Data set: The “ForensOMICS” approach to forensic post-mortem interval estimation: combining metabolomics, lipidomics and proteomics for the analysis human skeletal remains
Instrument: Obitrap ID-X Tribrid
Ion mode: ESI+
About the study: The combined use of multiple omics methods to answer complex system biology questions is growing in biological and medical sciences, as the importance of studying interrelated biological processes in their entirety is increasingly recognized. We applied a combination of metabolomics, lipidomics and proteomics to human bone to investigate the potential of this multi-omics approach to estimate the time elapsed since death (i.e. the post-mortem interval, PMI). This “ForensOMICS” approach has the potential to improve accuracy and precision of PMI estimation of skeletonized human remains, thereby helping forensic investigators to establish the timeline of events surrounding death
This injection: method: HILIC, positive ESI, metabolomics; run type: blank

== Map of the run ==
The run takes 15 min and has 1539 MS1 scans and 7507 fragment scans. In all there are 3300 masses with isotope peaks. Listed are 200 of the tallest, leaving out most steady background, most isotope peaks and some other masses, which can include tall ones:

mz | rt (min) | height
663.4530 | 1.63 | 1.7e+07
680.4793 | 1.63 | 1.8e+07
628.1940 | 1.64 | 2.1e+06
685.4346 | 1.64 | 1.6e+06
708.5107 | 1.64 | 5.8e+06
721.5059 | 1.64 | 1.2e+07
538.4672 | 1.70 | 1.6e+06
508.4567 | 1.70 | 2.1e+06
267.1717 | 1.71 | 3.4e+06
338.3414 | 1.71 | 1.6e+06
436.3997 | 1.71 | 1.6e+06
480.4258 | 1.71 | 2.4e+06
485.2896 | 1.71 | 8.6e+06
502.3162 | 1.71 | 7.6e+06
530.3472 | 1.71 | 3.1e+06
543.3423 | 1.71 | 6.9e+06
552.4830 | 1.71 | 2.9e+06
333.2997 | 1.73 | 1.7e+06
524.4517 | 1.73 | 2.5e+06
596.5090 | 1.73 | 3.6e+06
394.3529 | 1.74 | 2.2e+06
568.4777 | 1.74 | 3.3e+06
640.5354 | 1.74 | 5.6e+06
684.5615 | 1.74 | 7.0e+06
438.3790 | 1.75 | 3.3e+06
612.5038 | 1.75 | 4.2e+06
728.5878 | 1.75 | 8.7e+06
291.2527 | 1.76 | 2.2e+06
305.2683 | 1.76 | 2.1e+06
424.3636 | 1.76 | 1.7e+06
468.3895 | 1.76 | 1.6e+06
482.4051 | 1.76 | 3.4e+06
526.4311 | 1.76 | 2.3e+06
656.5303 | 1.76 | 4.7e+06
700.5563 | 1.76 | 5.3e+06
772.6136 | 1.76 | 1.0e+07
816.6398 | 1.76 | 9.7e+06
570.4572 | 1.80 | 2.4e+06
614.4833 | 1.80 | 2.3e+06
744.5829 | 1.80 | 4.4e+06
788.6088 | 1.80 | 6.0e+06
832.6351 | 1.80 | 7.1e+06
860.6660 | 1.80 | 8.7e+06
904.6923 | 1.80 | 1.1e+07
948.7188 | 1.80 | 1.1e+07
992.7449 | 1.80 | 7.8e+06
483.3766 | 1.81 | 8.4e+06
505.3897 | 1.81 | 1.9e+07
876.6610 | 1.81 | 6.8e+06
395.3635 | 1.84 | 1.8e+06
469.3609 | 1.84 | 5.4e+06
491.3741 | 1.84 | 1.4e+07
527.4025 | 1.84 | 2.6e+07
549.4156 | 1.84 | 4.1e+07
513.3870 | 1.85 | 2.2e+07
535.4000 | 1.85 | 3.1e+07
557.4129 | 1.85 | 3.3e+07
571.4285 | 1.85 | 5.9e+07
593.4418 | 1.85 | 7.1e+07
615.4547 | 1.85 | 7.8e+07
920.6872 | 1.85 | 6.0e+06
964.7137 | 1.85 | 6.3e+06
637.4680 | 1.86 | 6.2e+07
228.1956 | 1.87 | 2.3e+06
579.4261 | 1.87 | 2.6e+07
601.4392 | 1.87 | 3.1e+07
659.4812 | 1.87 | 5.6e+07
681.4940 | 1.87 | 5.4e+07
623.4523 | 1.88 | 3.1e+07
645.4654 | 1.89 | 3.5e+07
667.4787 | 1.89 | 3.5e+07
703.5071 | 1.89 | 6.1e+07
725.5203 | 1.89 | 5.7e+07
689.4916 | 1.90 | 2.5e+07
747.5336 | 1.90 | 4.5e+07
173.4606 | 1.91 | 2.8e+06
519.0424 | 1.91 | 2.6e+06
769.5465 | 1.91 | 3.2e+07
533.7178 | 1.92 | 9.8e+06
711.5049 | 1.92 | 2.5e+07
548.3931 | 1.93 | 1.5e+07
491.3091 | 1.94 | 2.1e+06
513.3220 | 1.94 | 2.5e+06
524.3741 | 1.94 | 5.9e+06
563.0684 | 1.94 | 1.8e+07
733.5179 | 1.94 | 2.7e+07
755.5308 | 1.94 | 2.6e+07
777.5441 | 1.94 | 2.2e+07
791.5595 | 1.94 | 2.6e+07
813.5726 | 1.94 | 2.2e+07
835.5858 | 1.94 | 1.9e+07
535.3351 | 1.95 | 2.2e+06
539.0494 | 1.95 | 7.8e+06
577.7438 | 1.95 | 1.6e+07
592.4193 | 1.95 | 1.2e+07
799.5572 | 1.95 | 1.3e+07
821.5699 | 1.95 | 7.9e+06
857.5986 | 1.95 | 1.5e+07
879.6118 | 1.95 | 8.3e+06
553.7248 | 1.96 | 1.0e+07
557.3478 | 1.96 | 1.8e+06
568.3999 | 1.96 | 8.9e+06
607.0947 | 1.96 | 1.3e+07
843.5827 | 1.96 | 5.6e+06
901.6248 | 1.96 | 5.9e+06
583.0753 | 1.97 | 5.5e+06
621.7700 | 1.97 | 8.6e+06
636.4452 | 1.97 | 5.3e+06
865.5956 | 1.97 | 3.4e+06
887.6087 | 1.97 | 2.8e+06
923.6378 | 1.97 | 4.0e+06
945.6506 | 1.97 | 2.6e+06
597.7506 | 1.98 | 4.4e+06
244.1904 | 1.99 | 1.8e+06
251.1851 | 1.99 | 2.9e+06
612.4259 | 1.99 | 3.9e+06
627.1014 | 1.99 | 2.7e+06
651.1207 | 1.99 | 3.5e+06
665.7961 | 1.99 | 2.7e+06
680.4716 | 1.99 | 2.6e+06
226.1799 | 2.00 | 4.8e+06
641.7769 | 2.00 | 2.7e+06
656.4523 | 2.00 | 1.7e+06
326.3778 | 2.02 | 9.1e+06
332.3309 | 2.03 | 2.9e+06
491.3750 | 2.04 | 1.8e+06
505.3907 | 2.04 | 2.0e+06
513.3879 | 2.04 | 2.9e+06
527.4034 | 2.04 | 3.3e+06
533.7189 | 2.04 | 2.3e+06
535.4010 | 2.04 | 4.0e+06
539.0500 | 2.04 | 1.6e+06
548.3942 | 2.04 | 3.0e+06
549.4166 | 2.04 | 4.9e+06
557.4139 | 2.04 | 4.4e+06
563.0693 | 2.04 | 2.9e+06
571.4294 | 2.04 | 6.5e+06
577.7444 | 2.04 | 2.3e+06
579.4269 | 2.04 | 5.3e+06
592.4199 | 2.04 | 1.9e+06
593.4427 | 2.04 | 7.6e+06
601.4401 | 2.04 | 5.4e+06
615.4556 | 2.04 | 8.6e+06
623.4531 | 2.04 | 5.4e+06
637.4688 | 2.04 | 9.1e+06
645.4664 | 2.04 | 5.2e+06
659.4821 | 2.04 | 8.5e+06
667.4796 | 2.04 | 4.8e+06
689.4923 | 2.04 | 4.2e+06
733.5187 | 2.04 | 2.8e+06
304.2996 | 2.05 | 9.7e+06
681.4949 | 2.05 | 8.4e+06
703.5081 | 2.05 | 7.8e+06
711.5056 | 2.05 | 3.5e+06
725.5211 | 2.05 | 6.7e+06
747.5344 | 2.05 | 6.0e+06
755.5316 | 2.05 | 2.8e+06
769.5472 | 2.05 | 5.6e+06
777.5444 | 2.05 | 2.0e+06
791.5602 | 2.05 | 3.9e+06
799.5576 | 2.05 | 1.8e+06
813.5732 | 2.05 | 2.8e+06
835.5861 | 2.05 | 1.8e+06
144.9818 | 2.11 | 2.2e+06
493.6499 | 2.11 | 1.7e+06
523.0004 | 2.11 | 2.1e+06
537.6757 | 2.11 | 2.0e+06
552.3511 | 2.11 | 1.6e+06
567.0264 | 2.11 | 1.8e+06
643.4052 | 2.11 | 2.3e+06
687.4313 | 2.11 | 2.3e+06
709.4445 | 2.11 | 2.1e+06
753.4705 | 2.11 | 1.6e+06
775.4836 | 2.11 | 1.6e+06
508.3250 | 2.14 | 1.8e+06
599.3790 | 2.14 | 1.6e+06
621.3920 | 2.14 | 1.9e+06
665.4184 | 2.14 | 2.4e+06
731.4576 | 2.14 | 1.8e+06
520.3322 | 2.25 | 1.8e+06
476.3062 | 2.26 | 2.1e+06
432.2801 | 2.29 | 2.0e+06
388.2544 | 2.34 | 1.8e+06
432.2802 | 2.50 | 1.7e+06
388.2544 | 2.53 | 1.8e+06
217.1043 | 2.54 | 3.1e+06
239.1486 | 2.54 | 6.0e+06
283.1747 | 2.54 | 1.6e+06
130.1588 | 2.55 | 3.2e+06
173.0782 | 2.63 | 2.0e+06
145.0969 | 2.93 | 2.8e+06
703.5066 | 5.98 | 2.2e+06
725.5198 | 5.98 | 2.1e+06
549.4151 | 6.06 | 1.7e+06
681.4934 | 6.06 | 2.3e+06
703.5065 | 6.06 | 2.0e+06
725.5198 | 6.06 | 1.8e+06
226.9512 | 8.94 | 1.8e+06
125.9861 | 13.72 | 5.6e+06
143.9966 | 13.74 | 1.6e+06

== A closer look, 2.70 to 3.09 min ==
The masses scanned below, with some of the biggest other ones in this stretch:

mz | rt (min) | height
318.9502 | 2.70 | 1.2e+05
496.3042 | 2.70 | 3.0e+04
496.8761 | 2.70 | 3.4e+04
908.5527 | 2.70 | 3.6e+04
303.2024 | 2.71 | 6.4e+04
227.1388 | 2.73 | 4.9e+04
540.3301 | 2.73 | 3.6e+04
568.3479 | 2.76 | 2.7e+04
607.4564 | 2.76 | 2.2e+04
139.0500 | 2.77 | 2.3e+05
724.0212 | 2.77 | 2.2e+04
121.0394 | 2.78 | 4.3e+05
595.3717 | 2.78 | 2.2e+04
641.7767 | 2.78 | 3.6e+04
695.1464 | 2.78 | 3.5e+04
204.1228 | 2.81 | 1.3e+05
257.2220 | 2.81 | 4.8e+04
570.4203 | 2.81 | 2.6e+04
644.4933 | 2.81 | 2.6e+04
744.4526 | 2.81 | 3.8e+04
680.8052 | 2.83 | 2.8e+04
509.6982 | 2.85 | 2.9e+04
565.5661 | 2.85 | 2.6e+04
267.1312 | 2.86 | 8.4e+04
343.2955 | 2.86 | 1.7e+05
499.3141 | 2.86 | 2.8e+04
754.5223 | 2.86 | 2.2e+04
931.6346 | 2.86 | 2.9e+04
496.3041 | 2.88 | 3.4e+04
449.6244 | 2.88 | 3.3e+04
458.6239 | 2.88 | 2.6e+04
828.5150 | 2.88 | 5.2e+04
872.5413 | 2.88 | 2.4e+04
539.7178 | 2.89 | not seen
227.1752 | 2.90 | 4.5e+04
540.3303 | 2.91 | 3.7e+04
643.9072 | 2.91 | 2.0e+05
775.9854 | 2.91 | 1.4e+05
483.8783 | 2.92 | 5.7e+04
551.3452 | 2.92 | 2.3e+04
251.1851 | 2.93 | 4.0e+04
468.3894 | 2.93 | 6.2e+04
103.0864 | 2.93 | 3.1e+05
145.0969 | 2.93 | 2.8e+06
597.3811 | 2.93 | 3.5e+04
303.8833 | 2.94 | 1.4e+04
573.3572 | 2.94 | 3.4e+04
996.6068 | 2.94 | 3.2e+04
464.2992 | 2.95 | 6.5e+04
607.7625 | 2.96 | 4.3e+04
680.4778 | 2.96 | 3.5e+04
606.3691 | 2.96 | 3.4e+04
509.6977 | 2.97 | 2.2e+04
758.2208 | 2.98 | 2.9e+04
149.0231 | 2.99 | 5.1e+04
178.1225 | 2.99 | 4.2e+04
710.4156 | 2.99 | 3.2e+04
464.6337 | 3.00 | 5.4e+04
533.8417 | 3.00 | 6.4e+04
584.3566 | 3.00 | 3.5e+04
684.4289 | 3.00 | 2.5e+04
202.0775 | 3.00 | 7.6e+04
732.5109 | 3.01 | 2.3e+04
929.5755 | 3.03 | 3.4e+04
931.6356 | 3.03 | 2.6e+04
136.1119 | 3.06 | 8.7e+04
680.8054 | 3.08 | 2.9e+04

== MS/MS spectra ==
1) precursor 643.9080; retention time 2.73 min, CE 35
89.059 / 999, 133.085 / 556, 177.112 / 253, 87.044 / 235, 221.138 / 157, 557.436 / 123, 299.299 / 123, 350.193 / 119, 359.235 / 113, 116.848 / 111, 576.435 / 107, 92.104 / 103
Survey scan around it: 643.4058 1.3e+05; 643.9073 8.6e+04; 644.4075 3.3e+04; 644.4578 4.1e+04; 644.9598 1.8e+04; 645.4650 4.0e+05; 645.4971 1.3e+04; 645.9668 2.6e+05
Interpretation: No confident formula. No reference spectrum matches. The spectrum may be mixed.

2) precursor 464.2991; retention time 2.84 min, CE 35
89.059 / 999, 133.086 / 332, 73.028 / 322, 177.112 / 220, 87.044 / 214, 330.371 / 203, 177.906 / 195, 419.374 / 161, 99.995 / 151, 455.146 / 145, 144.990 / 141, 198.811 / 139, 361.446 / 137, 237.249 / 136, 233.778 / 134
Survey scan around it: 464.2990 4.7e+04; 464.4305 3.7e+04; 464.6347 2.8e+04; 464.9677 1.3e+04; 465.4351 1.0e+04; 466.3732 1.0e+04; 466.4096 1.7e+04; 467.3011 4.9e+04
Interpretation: Tentative formulas, best first: C26H42NO6+, score 0.17. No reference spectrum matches. The spectrum may be mixed.

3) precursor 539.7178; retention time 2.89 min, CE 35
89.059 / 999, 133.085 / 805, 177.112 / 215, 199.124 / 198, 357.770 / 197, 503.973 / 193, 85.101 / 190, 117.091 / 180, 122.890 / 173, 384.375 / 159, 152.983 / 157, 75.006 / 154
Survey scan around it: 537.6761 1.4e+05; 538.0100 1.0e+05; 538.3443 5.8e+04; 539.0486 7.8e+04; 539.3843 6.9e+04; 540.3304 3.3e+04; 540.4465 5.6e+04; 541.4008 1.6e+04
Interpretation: No confident formula. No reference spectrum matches.

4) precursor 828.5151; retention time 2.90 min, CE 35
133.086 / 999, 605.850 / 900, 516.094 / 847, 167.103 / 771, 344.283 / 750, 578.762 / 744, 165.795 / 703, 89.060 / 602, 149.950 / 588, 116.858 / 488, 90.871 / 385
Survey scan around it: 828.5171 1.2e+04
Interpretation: Best ion formula, uncertain: C36H78NO19+. A better scan would help confirm this. Much of the strong signal is not assigned to this ion.

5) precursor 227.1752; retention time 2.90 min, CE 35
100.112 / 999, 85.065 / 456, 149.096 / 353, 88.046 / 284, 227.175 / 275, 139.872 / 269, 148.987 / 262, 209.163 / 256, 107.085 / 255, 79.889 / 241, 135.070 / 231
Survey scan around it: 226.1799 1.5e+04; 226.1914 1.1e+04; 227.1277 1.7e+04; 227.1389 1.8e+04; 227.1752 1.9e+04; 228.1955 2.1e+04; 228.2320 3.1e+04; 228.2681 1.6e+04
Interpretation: Best ion formula, uncertain: C12H23N2O2+. (p = 0.65) The spectrum may be mixed.
Peak formulas, by exact mass:
- 85.065 C5H9O+
- 100.112 C6H14N+
- 107.085 C8H11+
- 149.096 C10H13O+
- 209.163 C12H21N2O+ (H2O lost)
- 227.175 C12H23N2O2+ precursor

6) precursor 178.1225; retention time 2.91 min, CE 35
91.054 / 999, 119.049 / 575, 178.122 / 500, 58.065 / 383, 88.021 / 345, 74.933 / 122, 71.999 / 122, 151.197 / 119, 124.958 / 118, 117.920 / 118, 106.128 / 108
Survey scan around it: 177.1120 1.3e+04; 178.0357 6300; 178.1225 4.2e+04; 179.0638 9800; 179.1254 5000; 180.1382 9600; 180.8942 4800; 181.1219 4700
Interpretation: Ion formula C11H16NO+; adduct and structure open. (p = 1.00).
Chance of each structure for C11H16NO [M]+:
- trimethyl(phenacyl)azanium, C[N+](C)(C)CC(=O)c1ccccc1 0.31
- other 0.69
Peak formulas, by exact mass:
- 58.065 C3H8N+
- 91.054 C7H7+ (C4H9NO lost)
- 119.049 C8H7O+ (C3H9N lost)
- 178.122 C11H16NO+ precursor

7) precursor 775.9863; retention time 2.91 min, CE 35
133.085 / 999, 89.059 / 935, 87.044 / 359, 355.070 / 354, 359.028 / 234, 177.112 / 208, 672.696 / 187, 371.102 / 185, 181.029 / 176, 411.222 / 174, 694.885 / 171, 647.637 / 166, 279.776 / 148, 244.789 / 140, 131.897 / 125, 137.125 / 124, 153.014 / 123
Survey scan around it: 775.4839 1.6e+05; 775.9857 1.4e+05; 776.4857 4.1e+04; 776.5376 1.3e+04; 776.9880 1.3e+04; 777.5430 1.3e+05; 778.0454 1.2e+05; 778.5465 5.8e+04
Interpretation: No confident formula. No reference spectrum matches. The spectrum may be mixed.

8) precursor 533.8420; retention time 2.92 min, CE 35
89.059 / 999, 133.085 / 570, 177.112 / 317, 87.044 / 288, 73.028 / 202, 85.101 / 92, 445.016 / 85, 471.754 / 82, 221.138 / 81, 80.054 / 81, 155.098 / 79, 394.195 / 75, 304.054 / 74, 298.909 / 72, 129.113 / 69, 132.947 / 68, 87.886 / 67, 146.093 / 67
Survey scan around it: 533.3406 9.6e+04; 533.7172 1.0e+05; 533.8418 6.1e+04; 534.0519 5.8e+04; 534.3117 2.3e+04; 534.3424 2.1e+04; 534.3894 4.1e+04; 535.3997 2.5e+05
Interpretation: No confident formula. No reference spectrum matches. The spectrum may be mixed.

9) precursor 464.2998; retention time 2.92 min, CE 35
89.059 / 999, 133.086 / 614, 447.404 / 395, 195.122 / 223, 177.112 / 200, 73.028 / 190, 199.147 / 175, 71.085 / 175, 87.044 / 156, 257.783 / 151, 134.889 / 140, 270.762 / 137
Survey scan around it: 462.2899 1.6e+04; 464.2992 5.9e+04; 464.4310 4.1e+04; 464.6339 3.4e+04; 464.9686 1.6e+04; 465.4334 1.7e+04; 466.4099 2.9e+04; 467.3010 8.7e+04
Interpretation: No confident formula. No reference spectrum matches. The spectrum may be mixed.

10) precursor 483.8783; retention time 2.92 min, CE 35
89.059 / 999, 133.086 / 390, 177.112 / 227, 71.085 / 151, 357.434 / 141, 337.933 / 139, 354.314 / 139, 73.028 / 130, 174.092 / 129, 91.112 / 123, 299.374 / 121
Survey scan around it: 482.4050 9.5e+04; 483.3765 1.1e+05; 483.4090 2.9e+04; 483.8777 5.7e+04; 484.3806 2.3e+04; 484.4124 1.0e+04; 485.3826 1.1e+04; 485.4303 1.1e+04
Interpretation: No confident formula. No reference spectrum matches. The spectrum may be mixed.

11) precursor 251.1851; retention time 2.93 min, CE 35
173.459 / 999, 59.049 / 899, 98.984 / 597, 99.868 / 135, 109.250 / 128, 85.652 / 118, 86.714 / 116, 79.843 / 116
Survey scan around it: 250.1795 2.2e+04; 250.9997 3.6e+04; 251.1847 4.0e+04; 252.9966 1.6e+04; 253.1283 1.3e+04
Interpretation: Best ion formula, uncertain: C15H24NO2+. The selected precursor is its M+1 isotope peak.

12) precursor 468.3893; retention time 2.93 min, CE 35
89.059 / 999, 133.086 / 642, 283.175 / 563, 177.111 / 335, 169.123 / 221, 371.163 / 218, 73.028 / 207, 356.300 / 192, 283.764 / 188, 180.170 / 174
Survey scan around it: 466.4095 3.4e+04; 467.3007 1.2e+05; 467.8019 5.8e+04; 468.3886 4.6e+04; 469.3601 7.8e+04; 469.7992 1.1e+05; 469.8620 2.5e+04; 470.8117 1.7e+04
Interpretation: Ion C24H54NO7+, likely [M+NH4]+ of C24H50O7; structure open. (p = 0.74) Class: Organooxygen compounds. The spectrum may be mixed.
Chance of each structure for C24H50O7 [M+NH4]+:
- Hexaethylene glycol monododecyl ether, CCCCCCCCCCCCOCCOCCOCCOCCOCCOCCO 0.14
- CCCCCCCCCCC(C)OCCOCCOCCOCCOCCOCCO (in silico) 0.10
- CC(C)CC(C)CC(CC(C)C)OCCOCCOCCOCCOCCOCCO 0.05
- other 0.71
Peak formulas, by exact mass:
- 73.028 C3H5O2+
- 169.123 C10H17O2+
- 283.175 C12H27O7+

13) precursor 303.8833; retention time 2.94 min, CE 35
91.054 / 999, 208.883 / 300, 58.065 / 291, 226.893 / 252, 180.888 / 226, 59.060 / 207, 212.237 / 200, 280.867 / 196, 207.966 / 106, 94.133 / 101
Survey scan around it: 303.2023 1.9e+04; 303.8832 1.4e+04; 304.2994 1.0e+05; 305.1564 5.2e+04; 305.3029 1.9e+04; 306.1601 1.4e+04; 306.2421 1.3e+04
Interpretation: No confident formula. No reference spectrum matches. The spectrum may be mixed.

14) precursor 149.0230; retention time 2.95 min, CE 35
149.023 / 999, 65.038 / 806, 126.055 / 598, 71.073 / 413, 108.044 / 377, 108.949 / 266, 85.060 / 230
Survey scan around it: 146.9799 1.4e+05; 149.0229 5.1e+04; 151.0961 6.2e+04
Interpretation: Best ion formula, uncertain: C8H5O3+. Possibly formed in the source. Much of the strong signal is not assigned to this ion.

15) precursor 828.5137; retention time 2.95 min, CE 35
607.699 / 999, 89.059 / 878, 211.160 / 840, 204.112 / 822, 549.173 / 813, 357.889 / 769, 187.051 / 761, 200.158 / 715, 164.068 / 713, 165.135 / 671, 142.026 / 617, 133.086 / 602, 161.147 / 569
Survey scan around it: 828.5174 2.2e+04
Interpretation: Best ion formula, uncertain: C36H78NO19+. A better scan would help confirm this. Much of the strong signal is not assigned to this ion.

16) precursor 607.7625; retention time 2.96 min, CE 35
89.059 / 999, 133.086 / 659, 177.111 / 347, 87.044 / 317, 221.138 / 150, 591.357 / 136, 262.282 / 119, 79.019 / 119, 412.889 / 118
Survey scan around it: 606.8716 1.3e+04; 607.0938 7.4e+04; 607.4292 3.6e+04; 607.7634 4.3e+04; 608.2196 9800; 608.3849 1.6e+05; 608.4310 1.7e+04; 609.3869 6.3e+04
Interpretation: No confident formula. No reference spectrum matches. The spectrum may be mixed.

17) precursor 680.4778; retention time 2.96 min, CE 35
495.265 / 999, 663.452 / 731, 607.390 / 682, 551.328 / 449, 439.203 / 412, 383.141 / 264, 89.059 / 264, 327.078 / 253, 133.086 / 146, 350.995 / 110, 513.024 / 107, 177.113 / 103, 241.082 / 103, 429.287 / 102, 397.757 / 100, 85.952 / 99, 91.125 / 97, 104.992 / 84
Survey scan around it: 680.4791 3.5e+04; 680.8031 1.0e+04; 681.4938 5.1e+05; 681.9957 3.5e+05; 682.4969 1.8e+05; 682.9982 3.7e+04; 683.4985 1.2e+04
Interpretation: Ion C42H67NO4P+, likely [M+NH4]+ of C42H63O4P; structure open. (p = 0.85). Class: Organic phosphoric acids and derivatives.
Peak formulas, by exact mass:
- 383.141 C22H24O4P+
- 439.203 C26H32O4P+
- 495.265 C30H40O4P+
- 551.328 C34H48O4P+
- 607.390 C38H56O4P+ (C4H11N lost)
- 663.452 C42H64O4P+ (NH3 lost)

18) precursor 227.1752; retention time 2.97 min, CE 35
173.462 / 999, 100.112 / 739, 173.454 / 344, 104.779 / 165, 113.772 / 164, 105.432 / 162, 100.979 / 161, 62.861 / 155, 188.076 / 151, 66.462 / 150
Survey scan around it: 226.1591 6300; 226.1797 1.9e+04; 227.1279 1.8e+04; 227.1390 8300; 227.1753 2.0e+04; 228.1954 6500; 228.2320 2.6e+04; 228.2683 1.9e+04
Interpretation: Best ion formula, uncertain: C12H23N2O2+. Much of the strong signal is not assigned to this ion. The spectrum may be mixed.

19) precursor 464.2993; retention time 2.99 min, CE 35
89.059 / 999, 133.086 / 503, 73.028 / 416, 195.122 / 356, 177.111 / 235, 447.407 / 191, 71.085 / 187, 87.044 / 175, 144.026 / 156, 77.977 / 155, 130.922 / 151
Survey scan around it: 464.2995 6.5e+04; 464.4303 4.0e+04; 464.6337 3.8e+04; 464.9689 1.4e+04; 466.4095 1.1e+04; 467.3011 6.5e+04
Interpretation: Tentative formulas, best first: C26H42NO6+, score 0.44. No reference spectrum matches. The spectrum may be mixed.

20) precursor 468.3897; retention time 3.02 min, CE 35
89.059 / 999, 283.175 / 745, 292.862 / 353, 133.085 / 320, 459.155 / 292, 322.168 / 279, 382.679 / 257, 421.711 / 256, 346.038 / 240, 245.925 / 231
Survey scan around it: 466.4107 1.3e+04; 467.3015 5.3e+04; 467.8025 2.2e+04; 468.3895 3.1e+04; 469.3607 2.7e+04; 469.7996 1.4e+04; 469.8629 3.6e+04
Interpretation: Best ion formula, uncertain: C24H54NO7+. (p = 0.55).
Chance of each structure for C24H50O7 [M+NH4]+:
- Hexaethylene glycol monododecyl ether, CCCCCCCCCCCCOCCOCCOCCOCCOCCOCCO 0.39
- other 0.61
Peak formulas, by exact mass:
- 283.175 C12H27O7+

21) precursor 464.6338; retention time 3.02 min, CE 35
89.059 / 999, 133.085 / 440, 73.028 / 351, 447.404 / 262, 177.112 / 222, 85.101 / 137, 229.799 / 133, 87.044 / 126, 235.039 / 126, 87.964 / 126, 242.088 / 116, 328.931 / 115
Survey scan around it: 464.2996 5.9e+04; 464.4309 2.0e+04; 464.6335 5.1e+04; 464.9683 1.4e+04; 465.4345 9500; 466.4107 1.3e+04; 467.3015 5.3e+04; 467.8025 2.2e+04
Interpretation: No confident formula. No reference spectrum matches. The spectrum may be mixed.

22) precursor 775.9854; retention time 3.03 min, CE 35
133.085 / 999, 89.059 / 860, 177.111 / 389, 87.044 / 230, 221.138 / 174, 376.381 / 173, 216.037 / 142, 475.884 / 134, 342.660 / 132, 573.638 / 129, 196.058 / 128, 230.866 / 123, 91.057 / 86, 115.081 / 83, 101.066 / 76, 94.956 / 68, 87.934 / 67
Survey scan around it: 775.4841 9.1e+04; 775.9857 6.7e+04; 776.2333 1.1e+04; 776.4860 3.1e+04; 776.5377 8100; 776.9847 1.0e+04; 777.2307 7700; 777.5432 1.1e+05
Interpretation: No confident formula. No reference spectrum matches. The spectrum may be mixed.

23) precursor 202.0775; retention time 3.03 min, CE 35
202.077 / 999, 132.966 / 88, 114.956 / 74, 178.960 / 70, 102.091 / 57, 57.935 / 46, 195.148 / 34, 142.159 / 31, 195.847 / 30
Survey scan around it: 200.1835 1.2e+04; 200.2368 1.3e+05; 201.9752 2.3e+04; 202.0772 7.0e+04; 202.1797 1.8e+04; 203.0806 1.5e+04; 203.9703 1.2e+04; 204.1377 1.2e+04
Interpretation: Likely inorganic or metal-containing ion. (p = 0.80)

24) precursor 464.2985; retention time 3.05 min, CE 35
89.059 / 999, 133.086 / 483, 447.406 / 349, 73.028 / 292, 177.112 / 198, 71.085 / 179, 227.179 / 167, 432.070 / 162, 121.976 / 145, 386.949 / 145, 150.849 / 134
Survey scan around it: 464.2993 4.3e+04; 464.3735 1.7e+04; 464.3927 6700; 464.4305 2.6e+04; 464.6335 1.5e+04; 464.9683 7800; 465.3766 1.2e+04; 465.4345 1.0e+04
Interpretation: No confident formula. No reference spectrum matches. The spectrum may be mixed.

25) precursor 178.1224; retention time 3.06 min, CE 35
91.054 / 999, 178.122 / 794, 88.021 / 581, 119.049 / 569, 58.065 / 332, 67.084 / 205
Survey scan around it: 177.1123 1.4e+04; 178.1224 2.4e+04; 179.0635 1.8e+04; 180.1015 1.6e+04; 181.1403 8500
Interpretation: Ion C11H16NO+, likely [M+H]+ of C11H15NO; structure open. (p = 0.89).
Peak formulas, by exact mass:
- 58.065 C3H8N+
- 91.054 C7H7+ (C4H9NO lost)
- 119.049 C8H7O+ (C3H9N lost)
- 178.122 C11H16NO+ precursor

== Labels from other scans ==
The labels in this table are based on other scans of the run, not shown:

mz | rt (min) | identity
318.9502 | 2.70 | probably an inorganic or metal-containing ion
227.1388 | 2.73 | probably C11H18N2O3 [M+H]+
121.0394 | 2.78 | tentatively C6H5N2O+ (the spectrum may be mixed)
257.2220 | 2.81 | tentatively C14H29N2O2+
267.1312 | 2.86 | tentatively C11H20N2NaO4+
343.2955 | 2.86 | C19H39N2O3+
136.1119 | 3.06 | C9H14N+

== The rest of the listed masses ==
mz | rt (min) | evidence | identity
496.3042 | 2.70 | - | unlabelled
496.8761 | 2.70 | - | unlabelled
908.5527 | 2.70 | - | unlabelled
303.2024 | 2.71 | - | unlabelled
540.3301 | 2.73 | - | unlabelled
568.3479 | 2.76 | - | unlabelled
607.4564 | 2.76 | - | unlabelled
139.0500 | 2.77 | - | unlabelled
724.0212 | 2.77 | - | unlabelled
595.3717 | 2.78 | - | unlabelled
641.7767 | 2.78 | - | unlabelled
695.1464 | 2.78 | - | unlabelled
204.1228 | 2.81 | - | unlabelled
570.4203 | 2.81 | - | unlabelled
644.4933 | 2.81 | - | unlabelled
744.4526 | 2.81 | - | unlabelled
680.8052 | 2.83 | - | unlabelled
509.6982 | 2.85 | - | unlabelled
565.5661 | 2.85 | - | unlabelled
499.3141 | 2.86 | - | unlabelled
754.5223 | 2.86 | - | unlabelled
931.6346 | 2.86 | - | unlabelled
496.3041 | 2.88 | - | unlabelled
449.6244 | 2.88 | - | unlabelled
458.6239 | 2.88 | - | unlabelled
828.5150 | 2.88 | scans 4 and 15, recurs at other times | tentatively C36H78NO19+ (the spectrum may be mixed) (perhaps background, or a peak's tail)
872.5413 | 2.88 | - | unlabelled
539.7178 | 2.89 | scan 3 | unlabelled
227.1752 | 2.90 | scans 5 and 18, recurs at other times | tentatively C12H23N2O2+ (the spectrum may be mixed) (perhaps background, or a peak's tail)
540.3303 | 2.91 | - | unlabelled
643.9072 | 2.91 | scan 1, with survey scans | probably an isotope peak of 643.4054
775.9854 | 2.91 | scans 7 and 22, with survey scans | probably an isotope peak of 775.4838
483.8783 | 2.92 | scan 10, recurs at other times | unlabelled (perhaps background, or a peak's tail)
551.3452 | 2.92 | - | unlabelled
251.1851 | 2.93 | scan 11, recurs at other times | perhaps an isotope peak of C15H24NO2+ (perhaps background, or a peak's tail)
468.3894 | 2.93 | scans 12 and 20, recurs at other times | probably C24H50O7 [M+NH4]+ (the spectrum may be mixed) (perhaps background, or a peak's tail)
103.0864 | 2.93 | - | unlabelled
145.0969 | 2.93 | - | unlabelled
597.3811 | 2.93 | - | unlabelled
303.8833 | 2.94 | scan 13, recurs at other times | unlabelled (perhaps background, or a peak's tail)
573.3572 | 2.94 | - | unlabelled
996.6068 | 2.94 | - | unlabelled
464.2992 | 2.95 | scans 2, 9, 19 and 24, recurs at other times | unlabelled (perhaps background, or a peak's tail)
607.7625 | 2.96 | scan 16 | unlabelled
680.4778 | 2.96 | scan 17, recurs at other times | probably C42H63O4P [M+NH4]+ (perhaps background, or a peak's tail)
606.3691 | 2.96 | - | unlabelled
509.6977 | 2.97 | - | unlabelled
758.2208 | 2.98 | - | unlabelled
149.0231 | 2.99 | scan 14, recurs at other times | tentatively C8H5O3+ (the spectrum may be mixed) (perhaps background, or a peak's tail)
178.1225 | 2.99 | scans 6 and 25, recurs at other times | probably C11H15NO [M+H]+ (perhaps background, or a peak's tail)
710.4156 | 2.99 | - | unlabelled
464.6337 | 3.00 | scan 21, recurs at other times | unlabelled (perhaps background, or a peak's tail)
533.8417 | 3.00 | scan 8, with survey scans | probably an isotope peak of 533.3402
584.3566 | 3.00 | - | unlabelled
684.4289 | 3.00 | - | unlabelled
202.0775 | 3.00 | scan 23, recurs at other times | probably an inorganic or metal-containing ion (perhaps background, or a peak's tail)
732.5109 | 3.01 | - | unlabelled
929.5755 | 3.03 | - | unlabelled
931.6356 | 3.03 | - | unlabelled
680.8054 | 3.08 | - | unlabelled